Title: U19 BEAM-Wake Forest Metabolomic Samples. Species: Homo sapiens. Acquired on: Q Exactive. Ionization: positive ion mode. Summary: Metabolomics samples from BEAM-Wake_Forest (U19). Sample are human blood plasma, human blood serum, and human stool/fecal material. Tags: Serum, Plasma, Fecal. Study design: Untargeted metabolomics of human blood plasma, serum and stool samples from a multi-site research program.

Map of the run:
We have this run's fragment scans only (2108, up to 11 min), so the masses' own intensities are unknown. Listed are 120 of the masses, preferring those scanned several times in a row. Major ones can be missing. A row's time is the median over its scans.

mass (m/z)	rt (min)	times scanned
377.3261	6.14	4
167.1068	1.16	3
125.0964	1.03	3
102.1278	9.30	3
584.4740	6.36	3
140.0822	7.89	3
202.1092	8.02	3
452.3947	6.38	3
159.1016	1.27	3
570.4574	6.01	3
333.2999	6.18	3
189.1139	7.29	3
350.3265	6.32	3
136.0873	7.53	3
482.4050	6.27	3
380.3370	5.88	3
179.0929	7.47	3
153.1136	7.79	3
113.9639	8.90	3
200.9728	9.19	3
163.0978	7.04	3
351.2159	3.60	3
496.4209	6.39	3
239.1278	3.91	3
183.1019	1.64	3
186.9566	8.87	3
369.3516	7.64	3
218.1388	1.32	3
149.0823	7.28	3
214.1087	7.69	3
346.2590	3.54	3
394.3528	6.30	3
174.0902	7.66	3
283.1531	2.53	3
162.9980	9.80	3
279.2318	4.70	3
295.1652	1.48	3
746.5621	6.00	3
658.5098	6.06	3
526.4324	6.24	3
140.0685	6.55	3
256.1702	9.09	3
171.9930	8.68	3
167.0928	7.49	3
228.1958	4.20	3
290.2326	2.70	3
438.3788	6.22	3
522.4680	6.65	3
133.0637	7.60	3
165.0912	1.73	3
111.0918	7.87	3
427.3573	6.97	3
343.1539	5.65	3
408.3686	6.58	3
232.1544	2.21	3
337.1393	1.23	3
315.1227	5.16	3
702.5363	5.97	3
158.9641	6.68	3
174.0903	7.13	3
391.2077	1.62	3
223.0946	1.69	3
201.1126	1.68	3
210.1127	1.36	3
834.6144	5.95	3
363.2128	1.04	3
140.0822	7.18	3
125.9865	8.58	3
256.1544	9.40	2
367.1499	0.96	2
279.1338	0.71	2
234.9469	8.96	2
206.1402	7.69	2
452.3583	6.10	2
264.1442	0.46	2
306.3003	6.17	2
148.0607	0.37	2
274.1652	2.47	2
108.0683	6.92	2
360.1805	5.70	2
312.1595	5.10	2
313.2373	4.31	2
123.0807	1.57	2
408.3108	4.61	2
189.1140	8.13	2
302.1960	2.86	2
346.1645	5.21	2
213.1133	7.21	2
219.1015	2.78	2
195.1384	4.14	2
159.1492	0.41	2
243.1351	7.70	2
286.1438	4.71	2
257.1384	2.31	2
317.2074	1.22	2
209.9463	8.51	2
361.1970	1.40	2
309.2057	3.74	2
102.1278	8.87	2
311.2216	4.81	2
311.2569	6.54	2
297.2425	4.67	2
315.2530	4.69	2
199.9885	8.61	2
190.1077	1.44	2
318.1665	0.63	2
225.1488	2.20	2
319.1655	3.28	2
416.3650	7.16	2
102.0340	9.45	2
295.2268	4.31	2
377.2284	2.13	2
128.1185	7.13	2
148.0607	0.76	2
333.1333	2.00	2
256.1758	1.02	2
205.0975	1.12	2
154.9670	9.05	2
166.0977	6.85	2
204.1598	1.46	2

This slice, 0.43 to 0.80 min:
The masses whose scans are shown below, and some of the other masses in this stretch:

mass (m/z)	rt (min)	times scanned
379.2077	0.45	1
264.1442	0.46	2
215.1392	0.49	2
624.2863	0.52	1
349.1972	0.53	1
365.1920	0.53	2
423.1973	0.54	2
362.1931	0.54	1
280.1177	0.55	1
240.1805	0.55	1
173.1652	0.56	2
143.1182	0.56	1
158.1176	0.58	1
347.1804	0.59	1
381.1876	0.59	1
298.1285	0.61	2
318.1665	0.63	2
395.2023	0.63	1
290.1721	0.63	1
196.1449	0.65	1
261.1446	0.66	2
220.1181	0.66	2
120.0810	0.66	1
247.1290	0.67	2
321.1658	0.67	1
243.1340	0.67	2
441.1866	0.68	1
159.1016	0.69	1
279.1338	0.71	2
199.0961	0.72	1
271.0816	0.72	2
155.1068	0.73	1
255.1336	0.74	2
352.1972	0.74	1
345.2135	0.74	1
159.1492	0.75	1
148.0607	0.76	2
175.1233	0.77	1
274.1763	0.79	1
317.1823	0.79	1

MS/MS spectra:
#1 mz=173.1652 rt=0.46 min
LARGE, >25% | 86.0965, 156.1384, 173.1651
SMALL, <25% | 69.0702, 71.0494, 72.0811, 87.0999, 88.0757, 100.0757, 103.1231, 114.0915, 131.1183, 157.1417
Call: Ion C9H21N2O+, likely [M+H]+ of C9H20N2O; structure open. Likely class: Carboximidic acids and derivatives.
Peak assignments: 71.0494: C4H7O+; 86.0965: C5H12N+ loss of C4H9NO; 100.0757: C5H10NO+ loss of C4H11N; 103.1231: C5H15N2+ loss of C4H6O; 156.1384: C9H18NO+ loss of NH3; 173.1651: C9H21N2O+ precursor
Ranked candidates for C9H20N2O [M+H]+: N-(5-aminopentyl)butanamide, CCCC(=O)NCCCCCN (in silico) (0.11); N-(5-aminopentyl)-2-methylpropanamide, CC(C)C(=O)NCCCCCN (0.05); not listed (0.84)

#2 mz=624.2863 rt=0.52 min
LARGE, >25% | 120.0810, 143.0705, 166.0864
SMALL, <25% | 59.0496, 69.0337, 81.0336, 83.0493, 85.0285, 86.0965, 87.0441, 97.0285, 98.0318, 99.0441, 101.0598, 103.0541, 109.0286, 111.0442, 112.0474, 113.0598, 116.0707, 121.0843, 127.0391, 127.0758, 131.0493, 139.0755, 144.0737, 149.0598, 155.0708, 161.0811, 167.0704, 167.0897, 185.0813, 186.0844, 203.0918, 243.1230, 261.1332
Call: Candidate ion formulas, none certain: C27H46NO15+, score 0.88. If right, neutral C27H42O15, [M+NH4]+. Assuming C27H46NO15+: fragments: 203.0918 C9H15O5+, 185.0813 C9H13O4+, 167.0704 C9H11O3+, 166.0864 C9H12NO2+, 161.0811 C7H13O4+, 143.0705 C7H11O3+, 113.0598 C6H9O2+, 111.0442 C6H7O2+, 101.0598 C5H9O2+, 97.0285 C5H5O2+, 87.0441 C4H7O2+, 85.0285 C4H5O2+.

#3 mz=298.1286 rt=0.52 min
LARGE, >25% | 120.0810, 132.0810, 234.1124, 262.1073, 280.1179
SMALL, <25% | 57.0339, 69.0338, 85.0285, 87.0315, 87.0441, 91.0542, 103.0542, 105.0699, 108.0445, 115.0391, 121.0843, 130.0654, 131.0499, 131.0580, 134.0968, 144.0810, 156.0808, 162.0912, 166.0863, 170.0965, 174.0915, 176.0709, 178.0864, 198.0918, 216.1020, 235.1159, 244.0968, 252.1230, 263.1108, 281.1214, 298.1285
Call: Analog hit: a known compound | O=CC(NC(Cc1ccccc1)C(=O)O)C(O)C(O)C(O)CO | [M+H]+ | delta -30.0106 | -CH2O. Formula C14H19NO6, [M+H]+. The link is tentative.
Peak assignments: 69.0338: C4H5O+; 85.0285: C4H5O2+; 87.0441: C4H7O2+; 91.0542: C7H7+; 103.0542: C8H7+; 105.0699: C8H9+; 120.0810: C8H10N+; 130.0654: C9H8N+; 131.0499: C9H7O+; 132.0810: C9H10N+; 144.0810: C10H10N+; 156.0808: C11H10N+; 162.0912: C10H12NO+; 166.0863: C9H12NO2+; 170.0965: C12H12N+; 174.0915: C11H12NO+; 178.0864: C10H12NO2+; 198.0918: C13H12NO+; 216.1020: C13H14NO2+; 234.1124: C13H16NO3+ loss of CH2O2 + H2O; 244.0968: C14H14NO3+ loss of 3 H2O; 252.1230: C13H18NO4+ loss of CH2O2; 262.1073: C14H16NO4+ loss of 2 H2O; 280.1179: C14H18NO5+ loss of H2O; 298.1285: C14H20NO6+ precursor

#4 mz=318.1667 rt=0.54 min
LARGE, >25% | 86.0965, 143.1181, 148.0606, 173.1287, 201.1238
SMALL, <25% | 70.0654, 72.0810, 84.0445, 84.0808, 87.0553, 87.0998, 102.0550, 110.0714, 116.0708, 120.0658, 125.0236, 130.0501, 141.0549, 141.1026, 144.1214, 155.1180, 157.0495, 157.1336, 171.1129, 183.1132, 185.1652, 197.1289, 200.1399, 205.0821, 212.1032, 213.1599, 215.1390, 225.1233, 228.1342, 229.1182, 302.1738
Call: Ion C13H24N3O6+, likely [M+H]+ of C13H23N3O6; structure open.
Peak assignments: 70.0654: C4H8N+; 72.0810: C4H10N+; 84.0445: C4H6NO+; 84.0808: C5H10N+; 86.0965: C5H12N+; 87.0553: C3H7N2O+; 102.0550: C4H8NO2+; 130.0501: C5H8NO3+; 141.1026: C7H13N2O+; 143.1181: C7H15N2O+; 148.0606: C5H10NO4+; 157.0495: C7H9O4+; 157.1336: C8H17N2O+; 171.1129: C8H15N2O2+; 173.1287: C8H17N2O2+; 183.1132: C9H15N2O2+; 185.1652: C10H21N2O+; 197.1289: C10H17N2O2+; 200.1399: C9H18N3O2+; 201.1238: C9H17N2O3+; 213.1599: C11H21N2O2+; 215.1390: C10H19N2O3+; 225.1233: C11H17N2O3+ loss of C2H7NO3; 229.1182: C10H17N2O4+ loss of C3H7NO2

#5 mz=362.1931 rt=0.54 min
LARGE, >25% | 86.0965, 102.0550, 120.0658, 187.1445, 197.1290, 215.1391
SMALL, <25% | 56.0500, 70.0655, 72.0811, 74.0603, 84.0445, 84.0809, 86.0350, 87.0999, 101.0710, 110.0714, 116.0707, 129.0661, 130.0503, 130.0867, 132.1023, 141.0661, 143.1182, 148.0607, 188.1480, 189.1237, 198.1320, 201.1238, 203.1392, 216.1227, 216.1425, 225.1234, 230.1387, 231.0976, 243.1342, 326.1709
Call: Ion C15H28N3O7+, likely [M+H]+ of C15H27N3O7; structure open.
Peak assignments: 56.0500: C3H6N+; 70.0655: C4H8N+; 72.0811: C4H10N+; 74.0603: C3H8NO+; 84.0445: C4H6NO+; 84.0809: C5H10N+; 86.0965: C5H12N+; 101.0710: C4H9N2O+; 102.0550: C4H8NO2+; 110.0714: C5H8N3+; 116.0707: C5H10NO2+; 120.0658: C4H10NO3+; 129.0661: C5H9N2O2+; 130.0503: C5H8NO3+; 130.0867: C6H12NO2+; 132.1023: C6H14NO2+; 141.0661: C6H9N2O2+; 143.1182: C7H15N2O+; 148.0607: C5H10NO4+; 187.1445: C9H19N2O2+; 189.1237: C8H17N2O3+; 197.1290: C10H17N2O2+; 201.1238: C9H17N2O3+; 203.1392: C9H19N2O3+; 215.1391: C10H19N2O3+; 216.1227: C10H18NO4+; 225.1234: C11H17N2O3+; 230.1387: C11H20NO4+; 231.0976: C9H15N2O5+; 243.1342: C11H19N2O4+; 326.1709: C15H24N3O5+ loss of 2 H2O
Ranked candidates for C15H27N3O7 [M+H]+: Leu-Glu-Thr, CC(C)CC(N)C(=O)NC(CCC(=O)O)C(=O)NC(C(=O)O)C(C)O (0.09); Ile-Glu-Thr, CCC(C)C(N)C(=O)NC(CCC(=O)O)C(=O)NC(C(=O)O)C(C)O (0.05); Leu-Thr-Glu, CC(C)CC(N)C(=O)NC(C(=O)NC(CCC(=O)O)C(=O)O)C(C)O (0.04); not listed (0.82)

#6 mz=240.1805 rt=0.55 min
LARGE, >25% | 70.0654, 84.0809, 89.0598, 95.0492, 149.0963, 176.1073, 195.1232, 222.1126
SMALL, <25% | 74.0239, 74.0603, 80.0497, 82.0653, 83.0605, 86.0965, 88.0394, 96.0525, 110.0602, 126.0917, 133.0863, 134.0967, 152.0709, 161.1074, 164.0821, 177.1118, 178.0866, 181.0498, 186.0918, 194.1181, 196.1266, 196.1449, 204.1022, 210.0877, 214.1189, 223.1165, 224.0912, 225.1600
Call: Composition C10H26NO5+; not identified further. This scan alone may not settle the call.
Peak assignments: 89.0598: C4H9O2+; 95.0492: C6H7O+; 195.1232: C8H19O5+ loss of C2H7N

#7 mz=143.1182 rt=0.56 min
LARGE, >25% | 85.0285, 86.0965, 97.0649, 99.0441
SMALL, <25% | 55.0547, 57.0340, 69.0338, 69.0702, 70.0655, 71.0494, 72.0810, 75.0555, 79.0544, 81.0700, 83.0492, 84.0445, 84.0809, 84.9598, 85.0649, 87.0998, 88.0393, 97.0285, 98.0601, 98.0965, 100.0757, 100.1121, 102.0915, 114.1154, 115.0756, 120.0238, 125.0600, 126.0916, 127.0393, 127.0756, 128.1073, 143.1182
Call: Ion C7H15N2O+, likely [M+H]+ of C7H14N2O; structure open.
Peak assignments: 69.0338: C4H5O+ loss of C3H10N2; 69.0702: C5H9+ loss of C2H6N2O; 70.0655: C4H8N+ loss of C3H7NO; 71.0494: C4H7O+ loss of C3H8N2; 72.0810: C4H10N+ loss of C3H5NO; 75.0555: C2H7N2O+ loss of C5H8; 79.0544: C6H7+; 81.0700: C6H9+ loss of CH6N2O; 84.0445: C4H6NO+ loss of C3H9N; 84.0809: C5H10N+ loss of C2H5NO; 85.0649: C5H9O+ loss of C2H6N2; 86.0965: C5H12N+ loss of C2H3NO; 97.0649: C6H9O+ loss of CH6N2; 98.0601: C5H8NO+ loss of C2H7N; 100.0757: C5H10NO+ loss of C2H5N; 100.1121: C6H14N+ loss of HNCO; 126.0916: C7H12NO+ loss of NH3; 143.1182: C7H15N2O+ precursor

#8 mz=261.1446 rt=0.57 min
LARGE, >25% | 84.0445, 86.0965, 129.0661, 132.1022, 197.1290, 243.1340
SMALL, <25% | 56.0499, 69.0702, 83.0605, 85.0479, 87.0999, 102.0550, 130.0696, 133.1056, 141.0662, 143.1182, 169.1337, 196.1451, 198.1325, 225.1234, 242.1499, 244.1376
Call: Composition C11H21N2O5+; not identified further. Likely class: Carboxylic acids and derivatives.
Peak assignments: 84.0445: C4H6NO+; 86.0965: C5H12N+; 102.0550: C4H8NO2+; 129.0661: C5H9N2O2+; 132.1022: C6H14NO2+; 143.1182: C7H15N2O+; 197.1290: C10H17N2O2+ loss of CH2O2 + H2O; 225.1234: C11H17N2O3+ loss of 2 H2O; 243.1340: C11H19N2O4+ loss of H2O

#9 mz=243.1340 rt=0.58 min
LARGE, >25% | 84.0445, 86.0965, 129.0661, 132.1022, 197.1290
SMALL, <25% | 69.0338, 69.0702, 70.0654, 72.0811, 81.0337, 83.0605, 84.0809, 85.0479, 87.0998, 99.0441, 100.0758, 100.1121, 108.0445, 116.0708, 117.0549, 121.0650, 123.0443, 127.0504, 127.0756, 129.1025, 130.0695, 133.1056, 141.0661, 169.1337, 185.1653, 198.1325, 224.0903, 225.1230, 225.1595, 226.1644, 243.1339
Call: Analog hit: Pyroglutamylvaline | CC(C)C(NC(=O)C1CCC(=O)N1)C(=O)O | [M+H]+ | delta +14.0157 | +CH2. That gives C11H18N2O4 ([M+H]+). Likely change: one more CH2 (methylated form or homolog). Treat the relationship as a lead only.
Peak assignments: 69.0702: C5H9+; 70.0654: C4H8N+; 72.0811: C4H10N+; 84.0445: C4H6NO+; 84.0809: C5H10N+; 86.0965: C5H12N+; 100.0758: C5H10NO+; 100.1121: C6H14N+; 116.0708: C5H10NO2+; 129.0661: C5H9N2O2+; 132.1022: C6H14NO2+; 169.1337: C9H17N2O+ loss of C2H2O3; 197.1290: C10H17N2O2+ loss of CH2O2; 225.1230: C11H17N2O3+ loss of H2O; 243.1339: C11H19N2O4+ precursor

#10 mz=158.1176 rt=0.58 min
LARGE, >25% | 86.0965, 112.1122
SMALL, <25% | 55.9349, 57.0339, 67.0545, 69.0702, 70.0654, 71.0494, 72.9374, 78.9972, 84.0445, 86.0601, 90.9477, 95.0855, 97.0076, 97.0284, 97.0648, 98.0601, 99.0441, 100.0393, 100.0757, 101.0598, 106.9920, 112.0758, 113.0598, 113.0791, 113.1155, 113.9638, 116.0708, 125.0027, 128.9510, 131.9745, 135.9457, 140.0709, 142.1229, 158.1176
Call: Ion C8H16NO2+, likely [M+H]+ of C8H15NO2; structure open.
Peak assignments: 70.0654: C4H8N+ loss of C4H8O2; 86.0601: C4H8NO+ loss of C4H8O; 86.0965: C5H12N+ loss of C3H4O2; 95.0855: C7H11+ loss of CH5NO2; 98.0601: C5H8NO+ loss of C3H8O; 100.0757: C5H10NO+ loss of C3H6O; 112.0758: C6H10NO+ loss of C2H6O; 112.1122: C7H14N+ loss of CH2O2; 116.0708: C5H10NO2+ loss of C3H6; 158.1176: C8H16NO2+ precursor
Ranked candidates for C8H15NO2 [M+H]+: 2-aminooct-5-enoic acid, CCC=CCCC(N)C(=O)O (0.27); not listed (0.73)

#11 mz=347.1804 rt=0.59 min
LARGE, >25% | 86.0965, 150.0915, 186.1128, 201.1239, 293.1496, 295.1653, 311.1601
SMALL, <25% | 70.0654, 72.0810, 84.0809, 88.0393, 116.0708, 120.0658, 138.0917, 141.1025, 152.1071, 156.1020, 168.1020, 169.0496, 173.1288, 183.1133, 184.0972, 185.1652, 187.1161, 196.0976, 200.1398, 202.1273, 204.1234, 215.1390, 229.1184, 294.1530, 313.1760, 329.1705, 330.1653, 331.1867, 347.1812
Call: Ion formula probably C15H27N2O7+. This scan alone may not settle the call.
Peak assignments: 70.0654: C4H8N+; 72.0810: C4H10N+; 84.0809: C5H10N+; 86.0965: C5H12N+; 88.0393: C3H6NO2+; 116.0708: C5H10NO2+; 120.0658: C4H10NO3+; 138.0917: C8H12NO+; 141.1025: C7H13N2O+; 150.0915: C9H12NO+; 152.1071: C9H14NO+; 156.1020: C8H14NO2+; 168.1020: C9H14NO2+; 169.0496: C8H9O4+; 173.1288: C8H17N2O2+; 183.1133: C9H15N2O2+; 184.0972: C9H14NO3+; 185.1652: C10H21N2O+; 186.1128: C9H16NO3+; 196.0976: C10H14NO3+; 201.1239: C9H17N2O3+; 204.1234: C9H18NO4+; 215.1390: C10H19N2O3+; 229.1184: C10H17N2O4+; 293.1496: C15H21N2O4+ loss of 3 H2O; 311.1601: C15H23N2O5+ loss of 2 H2O; 329.1705: C15H25N2O6+ loss of H2O; 347.1812: C15H27N2O7+ precursor

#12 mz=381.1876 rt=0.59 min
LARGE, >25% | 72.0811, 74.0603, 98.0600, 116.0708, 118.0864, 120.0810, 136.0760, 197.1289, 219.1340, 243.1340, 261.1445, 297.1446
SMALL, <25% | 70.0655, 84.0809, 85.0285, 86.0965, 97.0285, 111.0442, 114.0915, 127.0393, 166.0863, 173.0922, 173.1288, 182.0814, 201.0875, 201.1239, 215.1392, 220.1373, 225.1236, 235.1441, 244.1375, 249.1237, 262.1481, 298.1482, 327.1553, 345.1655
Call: Ion C15H29N2O9+, likely [M+H]+ of C15H28N2O9; structure open. This scan alone may not settle the call.
Peak assignments: 70.0655: C4H8N+; 72.0811: C4H10N+; 74.0603: C3H8NO+; 84.0809: C5H10N+; 85.0285: C4H5O2+; 86.0965: C5H12N+; 97.0285: C5H5O2+; 98.0600: C5H8NO+; 111.0442: C6H7O2+; 114.0915: C6H12NO+; 116.0708: C5H10NO2+; 118.0864: C5H12NO2+; 120.0810: C8H10N+; 127.0393: C6H7O3+; 136.0760: C8H10NO+; 166.0863: C9H12NO2+; 173.0922: C7H13N2O3+; 173.1288: C8H17N2O2+; 182.0814: C9H12NO3+; 197.1289: C10H17N2O2+; 201.0875: C8H13N2O4+; 201.1239: C9H17N2O3+; 215.1392: C10H19N2O3+; 219.1340: C9H19N2O4+; 235.1441: C13H19N2O2+; 243.1340: C11H19N2O4+; 249.1237: C13H17N2O3+; 261.1445: C11H21N2O5+; 297.1446: C14H21N2O5+; 327.1553: C15H23N2O6+ loss of 3 H2O; 345.1655: C15H25N2O7+ loss of 2 H2O

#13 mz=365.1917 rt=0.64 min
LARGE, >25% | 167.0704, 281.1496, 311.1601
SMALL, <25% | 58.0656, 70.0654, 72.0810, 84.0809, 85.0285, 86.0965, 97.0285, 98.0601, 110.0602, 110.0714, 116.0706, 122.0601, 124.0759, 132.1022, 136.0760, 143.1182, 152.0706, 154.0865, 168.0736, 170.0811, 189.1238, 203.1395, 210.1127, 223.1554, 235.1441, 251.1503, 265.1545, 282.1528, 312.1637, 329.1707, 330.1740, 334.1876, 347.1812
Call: Ion formula probably C15H29N2O8+. This spectrum alone may not be enough to confirm it.
Peak assignments: 70.0654: C4H8N+; 84.0809: C5H10N+; 85.0285: C4H5O2+; 86.0965: C5H12N+; 122.0601: C7H8NO+; 132.1022: C6H14NO2+; 143.1182: C7H15N2O+; 154.0865: C8H12NO2+; 167.0704: C9H11O3+; 189.1238: C8H17N2O3+; 235.1441: C13H19N2O2+; 265.1545: C14H21N2O3+; 281.1496: C14H21N2O4+; 311.1601: C15H23N2O5+ loss of 3 H2O; 329.1707: C15H25N2O6+ loss of 2 H2O

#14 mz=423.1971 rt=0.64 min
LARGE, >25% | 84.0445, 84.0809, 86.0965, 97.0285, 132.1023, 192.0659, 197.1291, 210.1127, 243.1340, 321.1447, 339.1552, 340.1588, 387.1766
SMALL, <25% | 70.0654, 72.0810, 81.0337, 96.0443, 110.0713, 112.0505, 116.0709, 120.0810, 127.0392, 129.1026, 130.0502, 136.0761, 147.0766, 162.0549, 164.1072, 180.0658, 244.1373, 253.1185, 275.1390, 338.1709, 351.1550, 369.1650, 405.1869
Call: Ion C17H31N2O10+, likely [M+H]+ of C17H30N2O10; structure open. Likely class: Carboxylic acids and derivatives.
Peak assignments: 70.0654: C4H8N+; 72.0810: C4H10N+; 81.0337: C5H5O+; 84.0445: C4H6NO+; 84.0809: C5H10N+; 86.0965: C5H12N+; 96.0443: C5H6NO+; 97.0285: C5H5O2+; 116.0709: C5H10NO2+; 120.0810: C8H10N+; 127.0392: C6H7O3+; 129.1026: C6H13N2O+; 130.0502: C5H8NO3+; 132.1023: C6H14NO2+; 136.0761: C8H10NO+; 147.0766: C5H11N2O3+; 162.0549: C9H8NO2+; 164.1072: C10H14NO+; 180.0658: C9H10NO3+; 192.0659: C10H10NO3+; 197.1291: C10H17N2O2+; 210.1127: C11H16NO3+; 243.1340: C11H19N2O4+; 275.1390: C15H19N2O3+; 321.1447: C16H21N2O5+; 339.1552: C16H23N2O6+; 351.1550: C17H23N2O6+; 369.1650: C17H25N2O7+ loss of 3 H2O; 387.1766: C17H27N2O8+ loss of 2 H2O; 405.1869: C17H29N2O9+ loss of H2O
Ranked candidates for C17H30N2O10 [M+H]+: CC(C)CC(NC(=O)C(CCC(=O)O)NCC(=O)C(O)C(O)C(O)CO)C(=O)O (in silico) (0.06); N-Fructosyl isoleucylglutamate, CCC(C)C(NCC1(O)OCC(O)C(O)C1O)C(=O)NC(CCC(=O)O)C(=O)O (0.05); not listed (0.89)

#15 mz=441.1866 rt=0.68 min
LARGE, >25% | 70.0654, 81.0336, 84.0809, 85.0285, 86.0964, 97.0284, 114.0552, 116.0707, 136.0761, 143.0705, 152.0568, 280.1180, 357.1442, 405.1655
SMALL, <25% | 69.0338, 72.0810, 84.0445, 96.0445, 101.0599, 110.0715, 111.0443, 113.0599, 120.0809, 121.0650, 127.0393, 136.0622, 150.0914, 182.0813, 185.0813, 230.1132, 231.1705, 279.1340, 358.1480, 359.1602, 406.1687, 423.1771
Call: Ion formula probably C20H29N2O9+.
Peak assignments: 69.0338: C4H5O+; 70.0654: C4H8N+; 72.0810: C4H10N+; 81.0336: C5H5O+; 84.0445: C4H6NO+; 84.0809: C5H10N+; 85.0285: C4H5O2+; 86.0964: C5H12N+; 96.0445: C5H6NO+; 97.0284: C5H5O2+; 101.0599: C5H9O2+; 111.0443: C6H7O2+; 113.0599: C6H9O2+; 114.0552: C5H8NO2+; 116.0707: C5H10NO2+; 120.0809: C8H10N+; 121.0650: C8H9O+; 127.0393: C6H7O3+; 136.0761: C8H10NO+; 143.0705: C7H11O3+; 150.0914: C9H12NO+; 182.0813: C9H12NO3+; 185.0813: C9H13O4+; 231.1705: C11H23N2O3+; 279.1340: C14H19N2O4+; 280.1180: C14H18NO5+; 357.1442: C19H21N2O5+; 359.1602: C19H23N2O5+; 405.1655: C20H25N2O7+ loss of 2 H2O; 423.1771: C20H27N2O8+ loss of H2O
Ranked candidates for C20H28N2O9 [M+H]+: O=C(CNC(Cc1ccc(O)cc1)C(=O)N1CCCC1C(=O)O)C(O)C(O)C(O)CO (in silico) (0.08); NC(Cc1ccc(O)cc1)C(=O)N1CCCC1C(=O)OCC1OC(O)C(O)C(O)C1O (0.05); O=C(O)C1CCCN1C(=O)C(Cc1ccc(O)cc1)NCC1(O)OC(CO)C(O)C1O (in silico) (0.03); not listed (0.84)

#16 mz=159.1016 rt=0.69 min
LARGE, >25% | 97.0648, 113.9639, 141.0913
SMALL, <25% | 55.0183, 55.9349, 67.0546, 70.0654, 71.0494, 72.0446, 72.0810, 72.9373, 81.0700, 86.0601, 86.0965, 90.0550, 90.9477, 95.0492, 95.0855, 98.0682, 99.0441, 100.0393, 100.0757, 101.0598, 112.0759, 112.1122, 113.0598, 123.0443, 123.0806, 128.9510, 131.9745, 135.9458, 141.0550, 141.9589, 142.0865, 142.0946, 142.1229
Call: Mass differences fit H2O to 141.0913, C2H6O to 113.0598. Low-mass fragments fit 141.0913 C8H13O2+, 113.0598 C6H9O2+, 100.0757 C5H10NO+, 97.0648 C6H9O+, 95.0855 C7H11+, 90.0550 C3H8NO2+, 86.0965 C5H12N+, 81.0700 C6H9+, 71.0494 C4H7O+. Possible markers: 86.0965 (leucine or isoleucine immonium).

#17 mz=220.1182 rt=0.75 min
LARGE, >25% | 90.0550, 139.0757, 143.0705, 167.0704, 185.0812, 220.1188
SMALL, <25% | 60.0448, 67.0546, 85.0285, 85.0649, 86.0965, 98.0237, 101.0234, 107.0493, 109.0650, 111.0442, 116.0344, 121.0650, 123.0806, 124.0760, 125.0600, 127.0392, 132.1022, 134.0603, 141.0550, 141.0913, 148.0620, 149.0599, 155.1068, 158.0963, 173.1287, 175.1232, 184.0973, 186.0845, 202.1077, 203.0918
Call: Ion C9H18NO5+, likely [M+H]+ of C9H17NO5; structure open.
Peak assignments: 60.0448: C2H6NO+; 67.0546: C5H7+; 85.0285: C4H5O2+; 85.0649: C5H9O+; 86.0965: C5H12N+; 90.0550: C3H8NO2+; 98.0237: C4H4NO2+; 101.0234: C4H5O3+; 107.0493: C7H7O+; 109.0650: C7H9O+; 111.0442: C6H7O2+; 116.0344: C4H6NO3+; 121.0650: C8H9O+; 123.0806: C8H11O+; 124.0760: C7H10NO+; 125.0600: C7H9O2+; 127.0392: C6H7O3+; 132.1022: C6H14NO2+ loss of C3H4O3; 134.0603: C8H8NO+; 139.0757: C8H11O2+; 141.0550: C7H9O3+; 141.0913: C8H13O2+ loss of CH5NO3; 143.0705: C7H11O3+ loss of C2H7NO2; 149.0599: C9H9O2+; 167.0704: C9H11O3+ loss of 2 H2O + NH3; 184.0973: C9H14NO3+ loss of 2 H2O; 185.0812: C9H13O4+ loss of H2O + NH3; 202.1077: C9H16NO4+ loss of H2O; 203.0918: C9H15O5+ loss of NH3; 220.1188: C9H18NO5+ precursor
Ranked candidates for C9H17NO5 [M+H]+: pantothenic acid, CC(C)(CO)C(O)C(=O)NCCC(=O)O (0.28); not listed (0.72)

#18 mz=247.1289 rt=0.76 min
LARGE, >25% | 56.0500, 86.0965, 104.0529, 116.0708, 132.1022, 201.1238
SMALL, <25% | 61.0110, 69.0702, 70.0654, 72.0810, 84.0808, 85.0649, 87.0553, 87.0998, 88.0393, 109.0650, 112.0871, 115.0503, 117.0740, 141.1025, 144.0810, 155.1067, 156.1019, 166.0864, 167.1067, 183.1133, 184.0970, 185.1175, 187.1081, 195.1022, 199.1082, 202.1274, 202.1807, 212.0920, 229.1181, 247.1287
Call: Tentatively Asp-Ile, CCC(C)C(NC(=O)C(N)CC(=O)O)C(=O)O or a related isomer (C10H18N2O5, [M+H]+).
Peak assignments: 56.0500: C3H6N+; 70.0654: C4H8N+; 72.0810: C4H10N+; 86.0965: C5H12N+; 87.0553: C3H7N2O+; 88.0393: C3H6NO2+; 116.0708: C5H10NO2+; 132.1022: C6H14NO2+; 141.1025: C7H13N2O+; 155.1067: C9H15O2+ loss of CH4N2O3; 166.0864: C9H12NO2+; 183.1133: C9H15N2O2+ loss of CH2O2 + H2O; 184.0970: C9H14NO3+ loss of CH5NO2; 187.1081: C8H15N2O3+ loss of C2H4O2; 199.1082: C9H15N2O3+ loss of CH4O2; 201.1238: C9H17N2O3+ loss of CH2O2; 212.0920: C10H14NO4+ loss of H2O + NH3; 247.1287: C10H19N2O5+ precursor

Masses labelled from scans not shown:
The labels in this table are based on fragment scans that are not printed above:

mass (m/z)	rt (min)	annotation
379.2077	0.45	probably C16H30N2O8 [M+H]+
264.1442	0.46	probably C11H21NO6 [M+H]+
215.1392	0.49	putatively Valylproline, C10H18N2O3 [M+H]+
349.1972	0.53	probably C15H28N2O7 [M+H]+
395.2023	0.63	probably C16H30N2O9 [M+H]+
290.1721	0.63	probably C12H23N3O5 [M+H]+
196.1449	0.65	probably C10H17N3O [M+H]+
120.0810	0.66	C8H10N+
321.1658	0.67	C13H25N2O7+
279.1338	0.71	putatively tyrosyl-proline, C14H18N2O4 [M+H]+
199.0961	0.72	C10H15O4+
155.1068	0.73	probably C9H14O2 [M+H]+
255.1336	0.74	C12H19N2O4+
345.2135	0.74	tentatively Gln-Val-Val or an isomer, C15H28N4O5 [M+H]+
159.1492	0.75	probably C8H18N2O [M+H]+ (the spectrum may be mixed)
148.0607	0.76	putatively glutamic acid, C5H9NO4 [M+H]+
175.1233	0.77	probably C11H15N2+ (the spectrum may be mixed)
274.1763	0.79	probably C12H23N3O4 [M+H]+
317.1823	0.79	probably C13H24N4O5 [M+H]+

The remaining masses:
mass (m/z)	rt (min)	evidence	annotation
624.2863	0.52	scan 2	not assigned
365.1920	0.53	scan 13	tentatively C15H29N2O8+
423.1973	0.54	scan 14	probably C17H30N2O10 [M+H]+
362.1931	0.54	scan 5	probably C15H27N3O7 [M+H]+
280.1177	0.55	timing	probably [M+H-H2O]+ of the molecule that gives 298.1285 (C14H19NO6)
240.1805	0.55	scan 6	probably C10H26NO5+
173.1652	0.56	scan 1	probably C9H20N2O [M+H]+
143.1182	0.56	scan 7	probably C7H14N2O [M+H]+
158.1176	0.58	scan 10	probably C8H15NO2 [M+H]+
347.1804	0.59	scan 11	tentatively C15H27N2O7+
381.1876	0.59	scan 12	probably C15H28N2O9 [M+H]+
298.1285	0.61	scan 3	probably C14H19NO6 [M+H]+
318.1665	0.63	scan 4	probably C13H23N3O6 [M+H]+
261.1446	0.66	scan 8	C11H21N2O5+
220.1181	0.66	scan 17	probably C9H17NO5 [M+H]+
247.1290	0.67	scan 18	tentatively Asp-Ile or an isomer, C10H18N2O5 [M+H]+
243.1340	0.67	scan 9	probably C11H18N2O4 [M+H]+
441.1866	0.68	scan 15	tentatively C20H29N2O9+
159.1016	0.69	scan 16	not assigned
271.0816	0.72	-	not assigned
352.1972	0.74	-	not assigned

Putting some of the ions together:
- At 0.61 min, 2 masses probably come from one molecule, C14H19NO6: 298.1285 [M+H]+ and 280.1177 [M+H-H2O]+.